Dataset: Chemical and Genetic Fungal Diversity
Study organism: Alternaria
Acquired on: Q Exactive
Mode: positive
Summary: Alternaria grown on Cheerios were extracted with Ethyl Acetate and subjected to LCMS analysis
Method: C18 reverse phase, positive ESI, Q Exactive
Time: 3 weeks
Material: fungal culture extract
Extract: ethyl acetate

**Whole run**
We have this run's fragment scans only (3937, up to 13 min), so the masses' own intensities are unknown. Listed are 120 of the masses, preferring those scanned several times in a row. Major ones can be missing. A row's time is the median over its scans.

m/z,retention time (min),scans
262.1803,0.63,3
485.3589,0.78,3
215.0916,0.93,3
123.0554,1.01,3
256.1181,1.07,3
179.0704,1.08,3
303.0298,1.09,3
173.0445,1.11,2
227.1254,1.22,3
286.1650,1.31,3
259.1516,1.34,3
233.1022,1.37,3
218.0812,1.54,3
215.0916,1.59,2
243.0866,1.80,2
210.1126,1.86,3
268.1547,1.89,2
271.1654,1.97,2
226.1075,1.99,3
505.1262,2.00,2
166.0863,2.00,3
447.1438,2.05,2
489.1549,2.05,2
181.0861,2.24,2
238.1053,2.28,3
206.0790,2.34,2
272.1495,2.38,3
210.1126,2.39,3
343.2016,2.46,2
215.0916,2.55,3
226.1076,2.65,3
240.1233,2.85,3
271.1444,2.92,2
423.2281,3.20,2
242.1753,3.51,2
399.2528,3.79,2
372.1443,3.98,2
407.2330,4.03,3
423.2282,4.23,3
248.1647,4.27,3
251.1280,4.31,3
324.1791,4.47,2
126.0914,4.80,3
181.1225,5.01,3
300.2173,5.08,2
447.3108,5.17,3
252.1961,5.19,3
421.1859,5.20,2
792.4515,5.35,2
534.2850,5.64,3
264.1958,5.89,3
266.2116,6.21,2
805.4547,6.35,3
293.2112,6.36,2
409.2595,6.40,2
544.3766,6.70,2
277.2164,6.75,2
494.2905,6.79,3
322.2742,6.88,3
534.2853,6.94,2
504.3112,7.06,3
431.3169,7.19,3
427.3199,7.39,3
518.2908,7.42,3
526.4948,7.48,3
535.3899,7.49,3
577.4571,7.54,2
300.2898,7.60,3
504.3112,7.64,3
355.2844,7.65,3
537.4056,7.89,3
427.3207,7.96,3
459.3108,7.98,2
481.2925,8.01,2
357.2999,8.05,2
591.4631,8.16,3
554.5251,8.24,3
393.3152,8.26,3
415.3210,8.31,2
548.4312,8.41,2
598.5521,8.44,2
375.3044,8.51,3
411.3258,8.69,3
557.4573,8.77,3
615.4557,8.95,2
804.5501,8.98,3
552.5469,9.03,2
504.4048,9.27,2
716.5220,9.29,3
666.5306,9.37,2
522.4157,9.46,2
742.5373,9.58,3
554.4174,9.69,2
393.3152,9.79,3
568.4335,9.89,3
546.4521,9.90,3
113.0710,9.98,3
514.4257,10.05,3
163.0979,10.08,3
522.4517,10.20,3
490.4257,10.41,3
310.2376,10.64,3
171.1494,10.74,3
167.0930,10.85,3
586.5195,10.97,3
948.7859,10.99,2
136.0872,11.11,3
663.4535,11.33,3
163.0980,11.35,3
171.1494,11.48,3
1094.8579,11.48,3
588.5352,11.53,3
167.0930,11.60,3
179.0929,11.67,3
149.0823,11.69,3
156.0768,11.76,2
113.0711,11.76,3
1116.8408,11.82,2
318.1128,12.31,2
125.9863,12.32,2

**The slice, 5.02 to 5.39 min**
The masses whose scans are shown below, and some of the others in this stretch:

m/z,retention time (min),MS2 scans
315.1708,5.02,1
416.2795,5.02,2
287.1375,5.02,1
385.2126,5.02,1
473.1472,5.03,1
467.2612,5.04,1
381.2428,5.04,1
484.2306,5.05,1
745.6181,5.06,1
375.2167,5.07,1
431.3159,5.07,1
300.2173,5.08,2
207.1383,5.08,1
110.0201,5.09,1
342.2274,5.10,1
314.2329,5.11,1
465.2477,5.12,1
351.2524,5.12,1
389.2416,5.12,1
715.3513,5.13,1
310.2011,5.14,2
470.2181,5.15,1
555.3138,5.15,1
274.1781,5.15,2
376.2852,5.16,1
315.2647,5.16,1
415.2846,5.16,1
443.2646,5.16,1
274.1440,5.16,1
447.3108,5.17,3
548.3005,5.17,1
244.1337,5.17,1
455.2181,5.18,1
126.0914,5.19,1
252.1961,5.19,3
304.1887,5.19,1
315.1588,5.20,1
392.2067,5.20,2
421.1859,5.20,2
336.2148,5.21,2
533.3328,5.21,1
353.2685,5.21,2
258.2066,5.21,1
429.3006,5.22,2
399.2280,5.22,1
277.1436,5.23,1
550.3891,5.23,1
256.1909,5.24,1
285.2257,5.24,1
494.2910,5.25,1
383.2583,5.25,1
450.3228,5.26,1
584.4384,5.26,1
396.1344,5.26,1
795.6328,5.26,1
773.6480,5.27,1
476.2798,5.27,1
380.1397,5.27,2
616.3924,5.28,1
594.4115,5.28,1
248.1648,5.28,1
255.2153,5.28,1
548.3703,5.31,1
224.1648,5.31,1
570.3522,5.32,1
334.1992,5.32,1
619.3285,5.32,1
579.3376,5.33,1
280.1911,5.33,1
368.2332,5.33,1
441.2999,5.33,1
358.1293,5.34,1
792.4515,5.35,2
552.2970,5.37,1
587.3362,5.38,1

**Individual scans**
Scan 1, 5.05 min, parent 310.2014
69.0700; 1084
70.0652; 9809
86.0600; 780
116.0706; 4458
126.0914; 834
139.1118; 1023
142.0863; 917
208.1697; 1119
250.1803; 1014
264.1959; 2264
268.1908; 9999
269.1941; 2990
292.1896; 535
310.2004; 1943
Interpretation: Ion C17H28NO4+, likely [M+H]+ of C17H27NO4; structure open.
Assigned peaks:
310.2004: C17H28NO4+ precursor
268.1908: C15H26NO3+ loss of C2H2O
264.1959: C16H26NO2+ loss of CH2O2
250.1803: C15H24NO2+ loss of C2H4O2
208.1697: C13H22NO+
142.0863: C7H12NO2+
139.1118: C9H15O+
126.0914: C7H12NO+
116.0706: C5H10NO2+
86.0600: C4H8NO+
70.0652: C4H8N+
69.0700: C5H9+

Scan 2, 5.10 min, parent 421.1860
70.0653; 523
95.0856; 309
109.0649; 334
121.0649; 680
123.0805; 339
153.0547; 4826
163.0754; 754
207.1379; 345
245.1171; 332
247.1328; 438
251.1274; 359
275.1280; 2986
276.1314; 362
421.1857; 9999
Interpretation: Losses from the precursor: C6H10O4 to 275.1280. Fragments with one fitting formula: 153.0547 C8H9O3+, 123.0805 C8H11O+, 121.0649 C8H9O+, 109.0649 C7H9O+, 95.0856 C7H11+, 70.0653 C4H8N+. Formula: undetermined. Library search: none.

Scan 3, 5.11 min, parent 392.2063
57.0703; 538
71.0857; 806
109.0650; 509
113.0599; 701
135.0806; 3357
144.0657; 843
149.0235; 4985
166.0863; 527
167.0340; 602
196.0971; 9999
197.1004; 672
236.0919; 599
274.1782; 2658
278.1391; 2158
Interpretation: Tentative composition C21H30NO6+.
Assigned peaks:
278.1391: C15H20NO4+
236.0919: C12H14NO4+
196.0971: C10H14NO3+
167.0340: C8H7O4+
166.0863: C9H12NO2+
149.0235: C8H5O3+
144.0657: C6H10NO3+
135.0806: C9H11O+
113.0599: C6H9O2+
109.0650: C7H9O+
71.0857: C5H11+
57.0703: C4H9+

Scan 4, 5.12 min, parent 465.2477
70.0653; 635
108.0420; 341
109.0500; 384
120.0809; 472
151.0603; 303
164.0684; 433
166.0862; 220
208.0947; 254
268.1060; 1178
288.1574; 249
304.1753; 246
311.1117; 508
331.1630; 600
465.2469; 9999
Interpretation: Tentative composition C24H34N4NaO4+.
Assigned peaks:
465.2469: C24H34N4NaO4+ precursor
331.1630: C16H24N2NaO4+
311.1117: C14H16N4NaO3+
304.1753: C15H25N2NaO3+•
288.1574: C15H23NNaO3+
268.1060: C13H15N3NaO2+
208.0947: C9H15NNaO3+
166.0862: C9H12NO2+
164.0684: C7H11NNaO2+
120.0809: C8H10N+
108.0420: C4H7NNaO+
70.0653: C4H8N+

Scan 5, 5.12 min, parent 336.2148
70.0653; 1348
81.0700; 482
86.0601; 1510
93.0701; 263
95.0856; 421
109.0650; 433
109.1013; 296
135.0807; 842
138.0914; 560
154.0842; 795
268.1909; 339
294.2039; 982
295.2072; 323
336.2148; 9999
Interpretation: Ion C17H31NNaO4+, likely [M+Na]+ of C17H31NO4; structure open. This ion alone may not settle the call.
Assigned peaks:
336.2148: C17H31NNaO4+ precursor
294.2039: C15H29NNaO3+ loss of C2H2O
268.1909: C15H26NO3+ loss of C2H5NaO
154.0842: C6H13NNaO2+
138.0914: C8H12NO+
135.0807: C9H11O+
109.1013: C8H13+
109.0650: C7H9O+
95.0856: C7H11+
93.0701: C7H9+
86.0601: C4H8NO+
81.0700: C6H9+
70.0653: C4H8N+

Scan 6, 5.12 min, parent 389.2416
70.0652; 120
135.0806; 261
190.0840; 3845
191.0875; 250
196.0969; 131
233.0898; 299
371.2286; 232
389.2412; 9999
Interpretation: Ion C20H34N2NaO4+, likely [M+Na]+ of C20H34N2O4; structure open.
Assigned peaks:
389.2412: C20H34N2NaO4+ precursor
233.0898: C10H14N2NaO3+
190.0840: C9H13NNaO2+
135.0806: C9H11O+

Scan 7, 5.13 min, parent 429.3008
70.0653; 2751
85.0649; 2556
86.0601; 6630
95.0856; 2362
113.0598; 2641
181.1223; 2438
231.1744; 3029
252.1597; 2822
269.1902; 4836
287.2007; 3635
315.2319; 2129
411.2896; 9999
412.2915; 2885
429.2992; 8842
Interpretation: Losses from the precursor: H2O to 411.2896. Fragments with one fitting formula: 113.0598 C6H9O2+, 95.0856 C7H11+, 86.0601 C4H8NO+, 85.0649 C5H9O+, 70.0653 C4H8N+. Commonly read as 70.0653 (proline immonium), though other structures fit. Formula: undetermined. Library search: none.

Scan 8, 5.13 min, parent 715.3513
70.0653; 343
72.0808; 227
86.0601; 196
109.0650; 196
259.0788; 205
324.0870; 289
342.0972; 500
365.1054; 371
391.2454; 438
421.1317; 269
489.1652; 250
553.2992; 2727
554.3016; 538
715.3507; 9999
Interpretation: Losses from the precursor: C6H10O5 to 553.2992, C12H20O10 to 391.2454. Fragments with one fitting formula: 109.0650 C7H9O+, 86.0601 C4H8NO+, 72.0808 C4H10N+, 70.0653 C4H8N+. Formula: undetermined. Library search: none.

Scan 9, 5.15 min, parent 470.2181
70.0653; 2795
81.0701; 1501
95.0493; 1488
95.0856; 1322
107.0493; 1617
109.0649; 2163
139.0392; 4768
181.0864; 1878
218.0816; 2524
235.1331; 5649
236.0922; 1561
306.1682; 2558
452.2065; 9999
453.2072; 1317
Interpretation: Tentative composition C26H32NO7+.
Assigned peaks:
452.2065: C26H30NO6+ loss of H2O
236.0922: C12H14NO4+
235.1331: C14H19O3+
218.0816: C12H12NO3+
181.0864: C10H13O3+
139.0392: C7H7O3+
109.0649: C7H9O+
107.0493: C7H7O+
95.0856: C7H11+
95.0493: C6H7O+
81.0701: C6H9+
70.0653: C4H8N+

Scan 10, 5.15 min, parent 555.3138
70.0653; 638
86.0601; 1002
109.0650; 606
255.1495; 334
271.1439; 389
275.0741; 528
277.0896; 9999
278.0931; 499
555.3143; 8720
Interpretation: Ion C27H48NaO10+, likely [M+Na]+ of C27H48O10; structure open.
Assigned peaks:
555.3143: C27H48NaO10+ precursor
277.0896: C9H18NaO8+
275.0741: C9H16NaO8+
109.0650: C7H9O+

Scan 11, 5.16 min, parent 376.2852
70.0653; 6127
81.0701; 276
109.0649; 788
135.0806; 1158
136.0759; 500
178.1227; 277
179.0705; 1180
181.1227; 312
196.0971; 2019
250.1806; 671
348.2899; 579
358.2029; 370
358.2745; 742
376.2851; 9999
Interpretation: Tentative composition C23H38NO3+.
Assigned peaks:
376.2851: C23H38NO3+ precursor
358.2745: C23H36NO2+ loss of H2O
348.2899: C22H38NO2+ loss of CO
250.1806: C15H24NO2+
196.0971: C10H14NO3+
181.1227: C11H17O2+
179.0705: C10H11O3+
178.1227: C11H16NO+
136.0759: C8H10NO+
135.0806: C9H11O+
109.0649: C7H9O+
81.0701: C6H9+
70.0653: C4H8N+

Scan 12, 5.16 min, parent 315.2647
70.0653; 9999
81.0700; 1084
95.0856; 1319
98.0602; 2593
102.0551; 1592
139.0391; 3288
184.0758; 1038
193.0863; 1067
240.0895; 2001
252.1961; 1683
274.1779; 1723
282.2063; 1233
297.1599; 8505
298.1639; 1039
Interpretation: Fragments with one fitting formula: 102.0551 C4H8NO2+, 98.0602 C5H8NO+, 95.0856 C7H11+, 81.0700 C6H9+, 70.0653 C4H8N+. Commonly read as 70.0653 (proline immonium), though other structures fit. Formula: undetermined. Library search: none.

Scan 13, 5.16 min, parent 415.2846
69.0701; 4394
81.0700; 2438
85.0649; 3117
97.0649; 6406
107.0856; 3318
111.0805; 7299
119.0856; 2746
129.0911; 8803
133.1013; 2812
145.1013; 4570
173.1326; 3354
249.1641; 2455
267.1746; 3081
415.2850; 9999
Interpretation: Fragments with one fitting formula: 173.1326 C13H17+, 145.1013 C11H13+, 133.1013 C10H13+, 129.0911 C7H13O2+, 119.0856 C9H11+, 111.0805 C7H11O+, 107.0856 C8H11+, 97.0649 C6H9O+, 85.0649 C5H9O+, 81.0700 C6H9+, 69.0701 C5H9+. Formula: undetermined. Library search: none.

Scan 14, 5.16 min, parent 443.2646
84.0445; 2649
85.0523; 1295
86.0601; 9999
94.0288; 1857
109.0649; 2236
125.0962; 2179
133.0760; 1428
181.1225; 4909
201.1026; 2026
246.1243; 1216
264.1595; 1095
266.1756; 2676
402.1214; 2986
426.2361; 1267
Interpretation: Tentative composition C23H39O8+. The call may need more than this one scan. Some main peaks are unassigned, so the spectrum may be mixed.

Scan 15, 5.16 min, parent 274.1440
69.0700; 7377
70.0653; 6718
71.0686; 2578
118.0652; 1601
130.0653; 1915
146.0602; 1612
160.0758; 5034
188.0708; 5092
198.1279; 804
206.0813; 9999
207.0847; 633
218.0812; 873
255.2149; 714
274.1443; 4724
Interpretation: Ion C16H20NO3+, likely [M+H]+ of C16H19NO3; structure open. A better scan would help confirm this.
Assigned peaks:
274.1443: C16H20NO3+ precursor
218.0812: C12H12NO3+ loss of C4H8
206.0813: C11H12NO3+ loss of C5H8
198.1279: C14H16N+ loss of C2H4O3
188.0708: C11H10NO2+ loss of C5H10O
160.0758: C10H10NO+
146.0602: C9H8NO+
130.0653: C9H8N+
118.0652: C8H8N+
70.0653: C4H8N+
69.0700: C5H9+

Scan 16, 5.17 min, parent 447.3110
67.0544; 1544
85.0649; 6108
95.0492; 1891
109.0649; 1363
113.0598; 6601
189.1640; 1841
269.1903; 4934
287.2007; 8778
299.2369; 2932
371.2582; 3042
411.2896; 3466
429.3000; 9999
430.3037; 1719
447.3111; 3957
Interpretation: The ion is C27H43O5+. Class: Steroids and steroid derivatives.
Assigned peaks:
447.3111: C27H43O5+ precursor
429.3000: C27H41O4+ loss of H2O
411.2896: C27H39O3+ loss of 2 H2O
371.2582: C24H35O3+ loss of C3H8O2
299.2369: C21H31O+
287.2007: C19H27O2+
269.1903: C19H25O+
189.1640: C14H21+
113.0598: C6H9O2+
109.0649: C7H9O+
95.0492: C6H7O+
85.0649: C5H9O+
67.0544: C5H7+

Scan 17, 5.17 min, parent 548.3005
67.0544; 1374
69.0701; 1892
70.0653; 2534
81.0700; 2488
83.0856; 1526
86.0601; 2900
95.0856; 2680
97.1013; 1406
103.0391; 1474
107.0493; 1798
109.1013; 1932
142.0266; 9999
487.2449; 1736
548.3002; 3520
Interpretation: [M+H]+ of C26H46NO9P; best candidate, uncertain: AKML D, CC1CCCC=CCCCCCCCCC(O)C(O)C2OC2C(OP(=O)(O)OCCN)CC=CC(=O)O1.
Chance of each structure for C26H46NO9P [M+H]+:
AKML D, CC1CCCC=CCCCCCCCCC(O)C(O)C2OC2C(OP(=O)(O)OCCN)CC=CC(=O)O1: 0.68
none of these: 0.32
Assigned peaks:
548.3002: C26H47NO9P+ precursor
487.2449: C24H40O8P+ loss of C2H7NO
142.0266: C2H9NO4P+
109.1013: C8H13+
107.0493: C7H7O+
103.0391: C4H7O3+
97.1013: C7H13+
95.0856: C7H11+
86.0601: C4H8NO+
83.0856: C6H11+
81.0700: C6H9+
70.0653: C4H8N+
69.0701: C5H9+
67.0544: C5H7+

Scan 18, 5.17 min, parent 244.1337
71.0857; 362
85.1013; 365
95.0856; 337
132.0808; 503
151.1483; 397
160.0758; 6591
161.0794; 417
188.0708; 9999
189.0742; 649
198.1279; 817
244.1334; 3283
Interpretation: Ion C15H18NO2+, likely [M+H]+ of C15H17NO2; structure open. Class: Quinolines and derivatives.
Chance of each structure for C15H17NO2 [M+H]+:
Cn1c(=O)c2c(c3ccccc31)OC(C)(C)CC2: 0.19
none of these: 0.81
Assigned peaks:
244.1334: C15H18NO2+ precursor
198.1279: C14H16N+ loss of CH2O2
188.0708: C11H10NO2+ loss of C4H8
160.0758: C10H10NO+ loss of C5H8O
132.0808: C9H10N+

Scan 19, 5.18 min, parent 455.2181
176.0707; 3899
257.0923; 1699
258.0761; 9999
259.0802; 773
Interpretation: Tentative composition C25H31N2O6+.
Assigned peaks:
258.0761: C14H12NO4+
257.0923: C14H13N2O3+
176.0707: C10H10NO2+

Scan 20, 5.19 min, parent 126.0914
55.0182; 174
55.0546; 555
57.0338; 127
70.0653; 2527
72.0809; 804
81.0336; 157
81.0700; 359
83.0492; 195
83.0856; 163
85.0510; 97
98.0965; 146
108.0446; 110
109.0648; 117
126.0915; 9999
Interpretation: The ion is C7H12NO+.
Assigned peaks:
126.0915: C7H12NO+ precursor
109.0648: C7H9O+ loss of NH3
98.0965: C6H12N+ loss of CO
83.0856: C6H11+ loss of HNCO
83.0492: C5H7O+ loss of C2H5N
81.0700: C6H9+ loss of CH3NO
81.0336: C5H5O+ loss of C2H7N
72.0809: C4H10N+ loss of C3H2O
70.0653: C4H8N+ loss of C3H4O
57.0338: C3H5O+ loss of C4H7N
55.0546: C4H7+ loss of C3H5NO
55.0182: C3H3O+ loss of C4H9N

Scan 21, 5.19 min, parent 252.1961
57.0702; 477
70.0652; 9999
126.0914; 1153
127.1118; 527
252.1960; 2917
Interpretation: The ion is C15H26NO2+.
Assigned peaks:
252.1960: C15H26NO2+ precursor
127.1118: C8H15O+
126.0914: C7H12NO+
70.0652: C4H8N+
57.0702: C4H9+

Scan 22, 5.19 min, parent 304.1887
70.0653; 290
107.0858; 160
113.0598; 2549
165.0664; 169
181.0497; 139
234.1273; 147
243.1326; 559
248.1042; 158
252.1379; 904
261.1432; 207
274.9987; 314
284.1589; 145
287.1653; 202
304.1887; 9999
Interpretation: Fragments with one fitting formula: 113.0598 C6H9O2+, 107.0858 C8H11+, 70.0653 C4H8N+. Formula: undetermined. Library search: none.

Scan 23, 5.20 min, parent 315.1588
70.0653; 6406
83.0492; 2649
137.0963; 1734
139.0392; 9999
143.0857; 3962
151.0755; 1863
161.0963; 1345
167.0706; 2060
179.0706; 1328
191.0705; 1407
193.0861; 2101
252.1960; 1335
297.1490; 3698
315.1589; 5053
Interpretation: Losses from the precursor: H2O to 297.1490. Fragments with one fitting formula: 167.0706 C9H11O3+, 151.0755 C9H11O2+, 143.0857 C11H11+, 139.0392 C7H7O3+, 137.0963 C9H13O+, 83.0492 C5H7O+, 70.0653 C4H8N+. Commonly read as 70.0653 (proline immonium), though other structures fit. Formula: undetermined. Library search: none.

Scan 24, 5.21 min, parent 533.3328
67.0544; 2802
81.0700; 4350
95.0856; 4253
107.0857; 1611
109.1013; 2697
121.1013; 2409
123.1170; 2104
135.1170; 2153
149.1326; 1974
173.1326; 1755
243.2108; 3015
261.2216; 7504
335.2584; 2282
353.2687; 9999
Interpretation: Elutes with scan 10, and the two masses fit one molecule, C27H48O10, as [M+Na]+ there and [M+H]+ here. So this ion is probably C27H49O10+.
Assigned peaks:
353.2687: C21H37O4+
335.2584: C21H35O3+
261.2216: C18H29O+
243.2108: C18H27+
173.1326: C13H17+
149.1326: C11H17+
135.1170: C10H15+
123.1170: C9H15+
121.1013: C9H13+
109.1013: C8H13+
107.0857: C8H11+
95.0856: C7H11+
81.0700: C6H9+
67.0544: C5H7+

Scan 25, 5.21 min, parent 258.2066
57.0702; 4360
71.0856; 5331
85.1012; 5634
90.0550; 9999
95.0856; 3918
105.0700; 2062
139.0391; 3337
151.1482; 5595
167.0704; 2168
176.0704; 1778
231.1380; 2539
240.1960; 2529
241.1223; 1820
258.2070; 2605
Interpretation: Ion C14H28NO3+, likely [M+H]+ of C14H27NO3; structure open.
Assigned peaks:
258.2070: C14H28NO3+ precursor
240.1960: C14H26NO2+ loss of H2O
151.1482: C11H19+
105.0700: C8H9+
95.0856: C7H11+
90.0550: C3H8NO2+
85.1012: C6H13+
71.0856: C5H11+
57.0702: C4H9+

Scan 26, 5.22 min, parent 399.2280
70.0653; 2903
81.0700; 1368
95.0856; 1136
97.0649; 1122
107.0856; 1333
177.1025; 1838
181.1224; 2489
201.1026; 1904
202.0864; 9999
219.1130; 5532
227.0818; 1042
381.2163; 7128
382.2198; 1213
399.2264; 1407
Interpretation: Ion C23H31N2O4+, likely [M+H]+ of C23H30N2O4; structure open.
Assigned peaks:
399.2264: C23H31N2O4+ precursor
381.2163: C23H29N2O3+ loss of H2O
227.0818: C13H11N2O2+
219.1130: C12H15N2O2+
202.0864: C12H12NO2+
201.1026: C12H13N2O+
181.1224: C11H17O2+
177.1025: C10H13N2O+
107.0856: C8H11+
97.0649: C6H9O+
95.0856: C7H11+
81.0700: C6H9+
70.0653: C4H8N+

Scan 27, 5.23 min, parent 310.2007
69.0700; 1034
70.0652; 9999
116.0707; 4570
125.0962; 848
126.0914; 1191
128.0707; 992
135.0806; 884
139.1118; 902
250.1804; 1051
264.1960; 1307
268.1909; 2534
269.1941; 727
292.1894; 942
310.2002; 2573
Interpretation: Ion C17H28NO4+, likely [M+H]+ of C17H27NO4; structure open.
Assigned peaks:
310.2002: C17H28NO4+ precursor
268.1909: C15H26NO3+ loss of C2H2O
264.1960: C16H26NO2+ loss of CH2O2
250.1804: C15H24NO2+ loss of C2H4O2
139.1118: C9H15O+
135.0806: C9H11O+
128.0707: C6H10NO2+
126.0914: C7H12NO+
125.0962: C8H13O+
116.0707: C5H10NO2+
70.0652: C4H8N+
69.0700: C5H9+

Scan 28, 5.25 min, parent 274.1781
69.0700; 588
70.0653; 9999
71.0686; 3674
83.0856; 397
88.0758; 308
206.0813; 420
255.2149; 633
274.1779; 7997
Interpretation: The ion is C15H25NNaO2+. This ion alone may not settle the call.
Assigned peaks:
274.1779: C15H25NNaO2+ precursor
70.0653: C4H8N+
69.0700: C5H9+

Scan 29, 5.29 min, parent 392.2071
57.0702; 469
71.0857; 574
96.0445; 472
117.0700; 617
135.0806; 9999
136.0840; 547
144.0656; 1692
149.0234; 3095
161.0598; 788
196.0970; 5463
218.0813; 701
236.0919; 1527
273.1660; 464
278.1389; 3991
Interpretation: Tentative composition C21H30NO6+.
Assigned peaks:
278.1389: C15H20NO4+
236.0919: C12H14NO4+
218.0813: C12H12NO3+
196.0970: C10H14NO3+
161.0598: C10H9O2+
149.0234: C8H5O3+
144.0656: C6H10NO3+
135.0806: C9H11O+
117.0700: C9H9+
96.0445: C5H6NO+
71.0857: C5H11+
57.0702: C4H9+

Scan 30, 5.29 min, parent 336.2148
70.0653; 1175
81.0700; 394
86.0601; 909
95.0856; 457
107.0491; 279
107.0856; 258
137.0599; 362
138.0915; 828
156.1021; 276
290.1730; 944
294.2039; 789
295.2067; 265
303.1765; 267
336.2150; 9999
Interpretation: Losses from the precursor: C2H2O to 294.2039, C2H6O to 290.1730. Fragments with one fitting formula: 156.1021 C8H14NO2+, 138.0915 C8H12NO+, 107.0856 C8H11+, 107.0491 C7H7O+, 95.0856 C7H11+, 86.0601 C4H8NO+, 81.0700 C6H9+, 70.0653 C4H8N+. Commonly read as 70.0653 (proline immonium), though other structures fit. Formula: undetermined. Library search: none.

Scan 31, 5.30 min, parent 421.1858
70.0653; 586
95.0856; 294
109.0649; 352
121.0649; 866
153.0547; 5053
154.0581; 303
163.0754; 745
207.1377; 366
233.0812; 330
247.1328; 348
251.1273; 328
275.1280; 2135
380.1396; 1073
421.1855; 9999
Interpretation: Losses from the precursor: C6H10O4 to 275.1280. Fragments with one fitting formula: 153.0547 C8H9O3+, 121.0649 C8H9O+, 109.0649 C7H9O+, 95.0856 C7H11+, 70.0653 C4H8N+. Formula: undetermined. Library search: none.

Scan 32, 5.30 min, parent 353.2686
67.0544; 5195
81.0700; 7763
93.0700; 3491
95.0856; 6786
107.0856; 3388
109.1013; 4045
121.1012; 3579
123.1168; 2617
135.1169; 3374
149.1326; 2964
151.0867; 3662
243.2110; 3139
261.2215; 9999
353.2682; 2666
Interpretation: [M+H]+ of MG 18:3, C21H36O4; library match, given at the level the spectrum supports. The chain is known only by its carbons and double bonds. (monoacylglycerol).
Assigned peaks:
353.2682: C21H37O4+ precursor
261.2215: C18H29O+ loss of C3H8O3
243.2110: C18H27+
149.1326: C11H17+
135.1169: C10H15+
123.1168: C9H15+
121.1012: C9H13+
109.1013: C8H13+
107.0856: C8H11+
95.0856: C7H11+
93.0700: C7H9+
81.0700: C6H9+
67.0544: C5H7+

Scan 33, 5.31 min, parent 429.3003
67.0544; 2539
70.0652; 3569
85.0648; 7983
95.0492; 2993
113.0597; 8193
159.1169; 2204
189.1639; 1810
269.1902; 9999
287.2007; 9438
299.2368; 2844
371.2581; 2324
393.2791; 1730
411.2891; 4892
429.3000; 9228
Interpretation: Losses from the precursor: H2O to 411.2891, 2 H2O to 393.2791. Fragments with one fitting formula: 159.1169 C12H15+, 113.0597 C6H9O2+, 95.0492 C6H7O+, 85.0648 C5H9O+, 70.0652 C4H8N+, 67.0544 C5H7+. Commonly read as 70.0652 (proline immonium), though other structures fit. Formula: undetermined. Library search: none.

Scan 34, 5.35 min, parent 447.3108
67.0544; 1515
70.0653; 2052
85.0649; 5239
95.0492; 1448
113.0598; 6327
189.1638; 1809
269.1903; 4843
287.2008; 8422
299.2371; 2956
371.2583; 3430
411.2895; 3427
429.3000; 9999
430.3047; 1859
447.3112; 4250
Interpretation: Level 4: C27H43O5+.
Assigned peaks:
447.3112: C27H43O5+ precursor
429.3000: C27H41O4+ loss of H2O
411.2895: C27H39O3+ loss of 2 H2O
371.2583: C24H35O3+ loss of C3H8O2
299.2371: C21H31O+
287.2008: C19H27O2+
269.1903: C19H25O+
189.1638: C14H21+
113.0598: C6H9O2+
95.0492: C6H7O+
85.0649: C5H9O+
67.0544: C5H7+

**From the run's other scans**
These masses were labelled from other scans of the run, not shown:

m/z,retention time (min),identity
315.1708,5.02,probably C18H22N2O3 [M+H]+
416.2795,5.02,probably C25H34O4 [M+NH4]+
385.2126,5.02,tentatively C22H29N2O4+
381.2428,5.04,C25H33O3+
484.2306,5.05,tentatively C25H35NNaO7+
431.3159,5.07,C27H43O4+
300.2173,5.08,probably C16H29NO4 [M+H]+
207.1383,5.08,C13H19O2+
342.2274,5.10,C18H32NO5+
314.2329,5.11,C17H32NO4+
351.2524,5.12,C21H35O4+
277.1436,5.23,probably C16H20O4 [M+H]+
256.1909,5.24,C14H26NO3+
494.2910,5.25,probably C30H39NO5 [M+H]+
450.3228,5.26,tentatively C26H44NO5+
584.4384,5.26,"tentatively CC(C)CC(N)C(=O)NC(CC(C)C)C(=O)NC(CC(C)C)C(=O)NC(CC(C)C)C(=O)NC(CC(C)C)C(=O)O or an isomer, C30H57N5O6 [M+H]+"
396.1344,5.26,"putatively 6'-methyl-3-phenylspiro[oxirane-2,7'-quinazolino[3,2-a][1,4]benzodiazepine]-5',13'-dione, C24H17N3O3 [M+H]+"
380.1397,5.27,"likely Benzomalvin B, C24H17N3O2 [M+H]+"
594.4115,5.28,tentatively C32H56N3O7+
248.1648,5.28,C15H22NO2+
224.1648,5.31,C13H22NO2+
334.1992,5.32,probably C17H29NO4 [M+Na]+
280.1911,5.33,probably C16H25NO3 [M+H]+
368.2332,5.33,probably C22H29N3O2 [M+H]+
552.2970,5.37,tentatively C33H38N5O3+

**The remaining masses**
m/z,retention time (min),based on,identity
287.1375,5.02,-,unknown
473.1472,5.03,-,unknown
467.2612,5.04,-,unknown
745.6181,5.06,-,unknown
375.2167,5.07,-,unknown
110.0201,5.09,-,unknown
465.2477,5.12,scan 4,tentatively C24H34N4NaO4+
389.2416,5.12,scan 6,probably C20H34N2O4 [M+Na]+
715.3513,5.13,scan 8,unknown
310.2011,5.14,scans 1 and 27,probably C17H27NO4 [M+H]+
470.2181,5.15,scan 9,tentatively C26H32NO7+
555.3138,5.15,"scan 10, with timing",probably [M+Na]+ of the molecule that gives 533.3328 (C27H48O10)
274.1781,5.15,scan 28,probably C15H25NNaO2+
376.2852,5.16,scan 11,tentatively C23H38NO3+
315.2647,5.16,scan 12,unknown
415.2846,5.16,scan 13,unknown
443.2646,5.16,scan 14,tentatively C23H39O8+ (the spectrum may be mixed)
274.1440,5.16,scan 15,probably C16H19NO3 [M+H]+
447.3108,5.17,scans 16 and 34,C27H43O5+
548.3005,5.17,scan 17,"tentatively AKML D, C26H46NO9P [M+H]+"
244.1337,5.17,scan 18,probably C15H17NO2 [M+H]+
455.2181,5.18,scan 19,tentatively C25H31N2O6+
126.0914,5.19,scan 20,C7H12NO+
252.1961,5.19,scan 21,C15H26NO2+
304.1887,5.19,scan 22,unknown
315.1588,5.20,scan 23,unknown
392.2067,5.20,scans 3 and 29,tentatively C21H30NO6+
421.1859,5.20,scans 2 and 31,unknown
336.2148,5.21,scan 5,probably C17H31NO4 [M+Na]+
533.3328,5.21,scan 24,probably C27H48O10 [M+H]+
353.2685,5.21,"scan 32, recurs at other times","putatively MG 18:3, C21H36O4 [M+H]+ (perhaps background, or a peak's tail)"
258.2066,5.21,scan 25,probably C14H27NO3 [M+H]+
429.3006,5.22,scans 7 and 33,unknown
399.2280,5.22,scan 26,probably C23H30N2O4 [M+H]+
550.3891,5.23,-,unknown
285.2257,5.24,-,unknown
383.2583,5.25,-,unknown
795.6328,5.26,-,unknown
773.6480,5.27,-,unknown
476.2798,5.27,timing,probably [M+H-H2O]+ of the molecule that gives 494.2910 (C30H39NO5)
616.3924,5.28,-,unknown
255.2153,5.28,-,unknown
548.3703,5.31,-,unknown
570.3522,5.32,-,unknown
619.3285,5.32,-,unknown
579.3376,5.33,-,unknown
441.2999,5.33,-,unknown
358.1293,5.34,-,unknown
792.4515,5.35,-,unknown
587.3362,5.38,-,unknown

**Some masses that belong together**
- At 5.21 min, 2 masses probably come from one molecule, C27H48O10: 533.3328 [M+H]+ and 555.3138 [M+Na]+.
- At 5.25 min, 2 masses probably come from one molecule, C30H39NO5: 494.2910 [M+H]+ and 476.2798 [M+H-H2O]+.